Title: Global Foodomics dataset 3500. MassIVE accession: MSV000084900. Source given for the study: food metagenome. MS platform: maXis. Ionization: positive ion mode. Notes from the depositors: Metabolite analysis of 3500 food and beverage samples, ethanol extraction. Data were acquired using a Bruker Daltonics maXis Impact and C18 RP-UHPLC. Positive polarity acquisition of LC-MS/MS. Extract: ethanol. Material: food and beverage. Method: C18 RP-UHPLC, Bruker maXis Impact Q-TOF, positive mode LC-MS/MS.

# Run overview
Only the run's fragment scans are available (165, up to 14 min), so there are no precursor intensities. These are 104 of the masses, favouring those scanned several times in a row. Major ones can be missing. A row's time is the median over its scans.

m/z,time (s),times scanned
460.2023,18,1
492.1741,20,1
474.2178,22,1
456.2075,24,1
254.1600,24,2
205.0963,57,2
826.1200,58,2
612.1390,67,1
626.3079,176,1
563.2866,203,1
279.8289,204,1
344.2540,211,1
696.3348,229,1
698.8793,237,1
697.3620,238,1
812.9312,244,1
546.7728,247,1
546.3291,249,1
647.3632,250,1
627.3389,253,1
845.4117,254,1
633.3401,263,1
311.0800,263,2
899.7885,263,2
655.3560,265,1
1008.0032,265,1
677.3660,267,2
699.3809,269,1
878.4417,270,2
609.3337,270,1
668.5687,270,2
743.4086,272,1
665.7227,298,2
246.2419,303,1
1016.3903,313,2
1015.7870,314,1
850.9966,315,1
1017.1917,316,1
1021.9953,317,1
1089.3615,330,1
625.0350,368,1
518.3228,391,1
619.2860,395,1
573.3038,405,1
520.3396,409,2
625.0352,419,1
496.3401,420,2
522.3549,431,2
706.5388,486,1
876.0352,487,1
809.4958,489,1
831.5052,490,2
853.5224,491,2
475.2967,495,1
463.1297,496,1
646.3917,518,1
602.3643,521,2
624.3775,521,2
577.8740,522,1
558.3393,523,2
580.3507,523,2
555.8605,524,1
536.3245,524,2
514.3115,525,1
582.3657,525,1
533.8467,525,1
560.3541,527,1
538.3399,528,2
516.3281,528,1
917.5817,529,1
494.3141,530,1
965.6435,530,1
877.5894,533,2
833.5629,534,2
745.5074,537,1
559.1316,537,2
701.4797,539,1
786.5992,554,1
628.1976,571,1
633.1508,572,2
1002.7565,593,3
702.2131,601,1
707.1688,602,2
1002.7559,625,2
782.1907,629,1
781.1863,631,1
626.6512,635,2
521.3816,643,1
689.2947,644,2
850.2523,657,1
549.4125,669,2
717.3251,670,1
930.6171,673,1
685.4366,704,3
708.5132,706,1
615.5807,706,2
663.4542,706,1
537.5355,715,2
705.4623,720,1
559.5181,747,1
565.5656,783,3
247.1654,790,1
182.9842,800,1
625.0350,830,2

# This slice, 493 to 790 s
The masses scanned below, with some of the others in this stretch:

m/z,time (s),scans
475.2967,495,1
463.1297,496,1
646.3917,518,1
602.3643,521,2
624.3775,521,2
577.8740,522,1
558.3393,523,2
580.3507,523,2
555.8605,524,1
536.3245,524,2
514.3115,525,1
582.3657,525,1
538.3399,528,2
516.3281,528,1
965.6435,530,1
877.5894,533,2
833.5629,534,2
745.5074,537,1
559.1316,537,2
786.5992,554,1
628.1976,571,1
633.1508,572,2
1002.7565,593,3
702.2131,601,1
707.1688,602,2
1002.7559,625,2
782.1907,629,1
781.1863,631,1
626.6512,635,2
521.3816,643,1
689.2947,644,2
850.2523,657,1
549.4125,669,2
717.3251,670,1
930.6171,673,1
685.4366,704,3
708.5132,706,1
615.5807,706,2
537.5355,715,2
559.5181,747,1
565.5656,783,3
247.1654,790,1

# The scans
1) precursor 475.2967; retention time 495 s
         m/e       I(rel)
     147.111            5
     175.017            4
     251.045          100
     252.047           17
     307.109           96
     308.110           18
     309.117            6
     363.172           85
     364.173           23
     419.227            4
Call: Ion C28H44O4P+, likely [M+H]+ of C28H43O4P; structure open. Estimated probability 0.90. Class: Organic phosphoric acids and derivatives.
Assigned peaks:
  363.172 = C20H28O4P+ loss of C8H16
  307.109 = C16H20O4P+ loss of C12H24

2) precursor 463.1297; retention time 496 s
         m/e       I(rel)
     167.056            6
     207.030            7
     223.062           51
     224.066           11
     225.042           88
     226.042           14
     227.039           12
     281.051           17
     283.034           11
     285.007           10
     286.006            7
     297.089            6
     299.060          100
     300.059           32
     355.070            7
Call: No formula scored well. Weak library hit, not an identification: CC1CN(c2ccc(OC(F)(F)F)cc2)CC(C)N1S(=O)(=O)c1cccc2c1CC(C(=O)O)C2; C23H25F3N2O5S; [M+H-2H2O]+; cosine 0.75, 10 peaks.

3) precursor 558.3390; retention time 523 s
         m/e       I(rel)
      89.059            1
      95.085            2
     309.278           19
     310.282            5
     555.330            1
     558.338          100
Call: Low-mass fragments fit 95.085 C7H11+, 89.059 C4H9O2+. No formula scored well. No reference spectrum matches.

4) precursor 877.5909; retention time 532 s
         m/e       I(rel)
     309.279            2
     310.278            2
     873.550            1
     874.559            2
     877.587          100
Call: Tentative composition C44H86NaO15+. Another ion of the same compound would help confirm this.

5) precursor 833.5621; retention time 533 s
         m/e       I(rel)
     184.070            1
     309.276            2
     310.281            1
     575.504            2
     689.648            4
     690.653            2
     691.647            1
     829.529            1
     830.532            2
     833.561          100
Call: Tentative composition C42H82NaO14+. Another ion of the same compound would help confirm this.

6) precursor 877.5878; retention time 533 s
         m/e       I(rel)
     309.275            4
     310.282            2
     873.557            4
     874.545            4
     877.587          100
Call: Tentative composition C44H86NaO15+. Another ion of the same compound would help confirm this.

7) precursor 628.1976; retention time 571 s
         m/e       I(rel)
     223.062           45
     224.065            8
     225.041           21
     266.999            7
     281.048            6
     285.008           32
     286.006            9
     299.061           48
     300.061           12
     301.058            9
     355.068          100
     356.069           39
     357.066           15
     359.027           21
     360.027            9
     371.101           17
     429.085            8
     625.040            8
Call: Likely siloxane background ion. Estimated probability 0.95.

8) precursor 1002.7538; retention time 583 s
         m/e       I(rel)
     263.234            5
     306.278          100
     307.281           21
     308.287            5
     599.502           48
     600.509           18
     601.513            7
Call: Ion C59H105NO9P+, likely [M+H]+ of C59H104NO9P; structure open. Estimated probability 0.94. Class: Glycerophospholipids.
Assigned peaks:
  600.509 = C35H71NO4P+
  599.502 = C39H67O4+
  306.278 = C20H36NO+

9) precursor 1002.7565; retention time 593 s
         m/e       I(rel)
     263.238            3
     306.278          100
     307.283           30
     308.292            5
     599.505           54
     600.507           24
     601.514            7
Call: Ion C59H105NO9P+, likely [M+H]+ of C59H104NO9P; structure open. Estimated probability 0.94. Class: Glycerophospholipids.
Assigned peaks:
  599.505 = C39H67O4+
  306.278 = C20H36NO+

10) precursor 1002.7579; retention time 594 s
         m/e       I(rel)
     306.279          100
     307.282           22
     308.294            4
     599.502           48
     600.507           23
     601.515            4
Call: Ion C59H105NO9P+, likely [M+H]+ of C59H104NO9P; structure open. Estimated probability 0.94. Class: Glycerophospholipids.
Assigned peaks:
  599.502 = C39H67O4+
  308.294 = C20H38NO+
  306.279 = C20H36NO+

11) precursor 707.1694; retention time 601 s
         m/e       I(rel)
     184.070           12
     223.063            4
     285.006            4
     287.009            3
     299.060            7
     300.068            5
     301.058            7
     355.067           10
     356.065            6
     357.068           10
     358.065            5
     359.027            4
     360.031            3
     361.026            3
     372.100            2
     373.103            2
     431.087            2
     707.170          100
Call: Likely siloxane background ion. A better scan would help confirm this. Estimated probability 0.93.

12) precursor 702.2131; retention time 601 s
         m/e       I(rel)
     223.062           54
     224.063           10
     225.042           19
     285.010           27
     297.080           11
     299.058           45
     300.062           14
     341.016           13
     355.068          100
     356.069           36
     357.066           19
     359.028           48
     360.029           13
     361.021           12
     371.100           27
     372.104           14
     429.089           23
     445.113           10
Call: Likely siloxane background ion. Estimated probability 0.95.

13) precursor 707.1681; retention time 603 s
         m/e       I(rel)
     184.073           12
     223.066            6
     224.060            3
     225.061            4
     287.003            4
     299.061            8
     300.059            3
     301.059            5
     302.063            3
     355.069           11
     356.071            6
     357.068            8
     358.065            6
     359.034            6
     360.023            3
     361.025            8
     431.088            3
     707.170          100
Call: Likely siloxane background ion. A better scan would help confirm this. Estimated probability 0.93.

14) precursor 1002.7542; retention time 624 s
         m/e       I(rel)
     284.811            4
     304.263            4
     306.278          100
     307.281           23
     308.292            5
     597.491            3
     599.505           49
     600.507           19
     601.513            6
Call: Ion C59H105NO9P+, likely [M+H]+ of C59H104NO9P; structure open. Estimated probability 0.94. Class: Glycerophospholipids.
Assigned peaks:
  599.505 = C39H67O4+
  306.278 = C20H36NO+
  304.263 = C20H34NO+

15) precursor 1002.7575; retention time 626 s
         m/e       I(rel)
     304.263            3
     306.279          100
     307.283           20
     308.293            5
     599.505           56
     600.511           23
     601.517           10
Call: Ion C59H105NO9P+, likely [M+H]+ of C59H104NO9P; structure open. Estimated probability 0.94. Class: Glycerophospholipids.
Assigned peaks:
  308.293 = C20H38NO+
  306.279 = C20H36NO+

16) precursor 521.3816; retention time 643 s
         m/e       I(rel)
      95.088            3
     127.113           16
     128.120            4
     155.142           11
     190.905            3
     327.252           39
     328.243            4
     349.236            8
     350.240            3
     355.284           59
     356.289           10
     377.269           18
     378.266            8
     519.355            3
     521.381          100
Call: Tentative composition C29H54NaO6+.
Assigned peaks:
  521.381 = C29H54NaO6+ precursor
  355.284 = C21H39O4+ loss of C8H15NaO2
  349.236 = C19H34NaO4+ loss of C10H20O2

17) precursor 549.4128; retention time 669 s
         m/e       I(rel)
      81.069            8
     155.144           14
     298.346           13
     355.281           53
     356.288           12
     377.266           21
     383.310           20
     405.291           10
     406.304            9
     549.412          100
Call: Ion C31H58NaO6+, likely [M+Na]+ of C31H58O6; structure open. Estimated probability 0.93. Class: Glycerolipids. A better scan would help confirm this.
Assigned peaks:
  549.412 = C31H58NaO6+ precursor
  377.266 = C21H38NaO4+ loss of C10H20O2
  355.281 = C19H40NaO4+ loss of C12H18O2
  81.069 = C6H9+

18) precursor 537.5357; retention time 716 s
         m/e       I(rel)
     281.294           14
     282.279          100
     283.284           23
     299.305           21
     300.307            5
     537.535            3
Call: Tentatively N-[2-(hexadecanoylamino)ethyl]hexadecanamide, CCCCCCCCCCCCCCCC(=O)NCCNC(=O)CCCCCCCCCCCCCCC or a related isomer (C34H68N2O2, [M+H]+). Estimated probability 0.68. Class: Fatty Acyls.
Assigned peaks:
  537.535 = C34H69N2O2+ precursor
  299.305 = C18H39N2O+
  282.279 = C18H36NO+
  281.294 = C18H37N2+

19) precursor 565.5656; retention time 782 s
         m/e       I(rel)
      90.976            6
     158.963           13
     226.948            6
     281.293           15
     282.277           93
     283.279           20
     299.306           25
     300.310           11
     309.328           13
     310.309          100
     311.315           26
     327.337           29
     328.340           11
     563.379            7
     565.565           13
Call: Tentatively N-[2-(hexadecanoylamino)ethyl]octadecanamide, CCCCCCCCCCCCCCCCCC(=O)NCCNC(=O)CCCCCCCCCCCCCCC or a related isomer (C36H72N2O2, [M+H]+). Estimated probability 0.55. Class: Fatty Acyls.
Assigned peaks:
  565.565 = C36H73N2O2+ precursor
  327.337 = C20H43N2O+
  310.309 = C20H40NO+
  309.328 = C20H41N2+
  299.306 = C18H39N2O+
  282.277 = C18H36NO+

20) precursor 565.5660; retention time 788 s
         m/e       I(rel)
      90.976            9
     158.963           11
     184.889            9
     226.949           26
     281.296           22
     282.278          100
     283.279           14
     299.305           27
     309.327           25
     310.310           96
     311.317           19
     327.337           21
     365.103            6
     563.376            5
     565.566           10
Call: Likely N-[2-(hexadecanoylamino)ethyl]octadecanamide, CCCCCCCCCCCCCCCCCC(=O)NCCNC(=O)CCCCCCCCCCCCCCC or a close isomer (C36H72N2O2, [M+H]+). Estimated probability 0.75. Class: Fatty Acyls.
Assigned peaks:
  565.566 = C36H73N2O2+ precursor
  327.337 = C20H43N2O+
  310.310 = C20H40NO+
  309.327 = C20H41N2+
  299.305 = C18H39N2O+
  282.278 = C18H36NO+
  281.296 = C18H37N2+

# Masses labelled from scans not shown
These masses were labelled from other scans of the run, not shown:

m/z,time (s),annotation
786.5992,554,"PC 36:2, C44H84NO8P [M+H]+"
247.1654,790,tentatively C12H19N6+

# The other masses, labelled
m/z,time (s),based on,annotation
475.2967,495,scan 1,probably C28H43O4P [M+H]+
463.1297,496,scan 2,unknown
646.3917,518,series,"probably a PEG-type polymer or detergent, in a series 44.026 Da apart in neutral mass"
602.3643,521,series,"probably a PEG-type polymer or detergent, in a series 44.026 Da apart in neutral mass"
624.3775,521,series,"probably a PEG-type polymer or detergent, in a series 44.026 Da apart in neutral mass"
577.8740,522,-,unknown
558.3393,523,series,"probably a PEG-type polymer or detergent, in a series 44.026 Da apart in neutral mass"
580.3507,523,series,"probably a PEG-type polymer or detergent, in a series 44.026 Da apart in neutral mass"
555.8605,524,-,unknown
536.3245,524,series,"probably a PEG-type polymer or detergent, in a series 44.026 Da apart in neutral mass"
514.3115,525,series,"probably a PEG-type polymer or detergent, in a series 44.026 Da apart in neutral mass"
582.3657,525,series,"probably a PEG-type polymer or detergent, in a series 44.026 Da apart in neutral mass"
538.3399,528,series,"probably a PEG-type polymer or detergent, in a series 44.026 Da apart in neutral mass"
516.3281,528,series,"probably a PEG-type polymer or detergent, in a series 44.026 Da apart in neutral mass"
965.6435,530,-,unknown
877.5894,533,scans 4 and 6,tentatively C44H86NaO15+
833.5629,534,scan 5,tentatively C42H82NaO14+
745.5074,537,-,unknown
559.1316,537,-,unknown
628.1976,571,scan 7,probably a siloxane background ion
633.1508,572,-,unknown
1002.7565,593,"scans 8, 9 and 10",probably C59H104NO9P [M+H]+
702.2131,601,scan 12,probably a siloxane background ion
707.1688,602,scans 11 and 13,probably a siloxane background ion
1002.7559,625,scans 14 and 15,probably C59H104NO9P [M+H]+
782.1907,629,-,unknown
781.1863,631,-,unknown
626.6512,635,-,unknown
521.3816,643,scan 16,tentatively C29H54NaO6+
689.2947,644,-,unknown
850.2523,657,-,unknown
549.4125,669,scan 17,probably C31H58O6 [M+Na]+
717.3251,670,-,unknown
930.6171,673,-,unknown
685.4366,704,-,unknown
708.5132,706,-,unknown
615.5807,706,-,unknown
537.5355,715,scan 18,"tentatively N-[2-(hexadecanoylamino)ethyl]hexadecanamide or an isomer, C34H68N2O2 [M+H]+, usually a lab contaminant"
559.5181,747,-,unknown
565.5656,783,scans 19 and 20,"likely N-[2-(hexadecanoylamino)ethyl]octadecanamide or an isomer, C36H72N2O2 [M+H]+, usually a lab contaminant"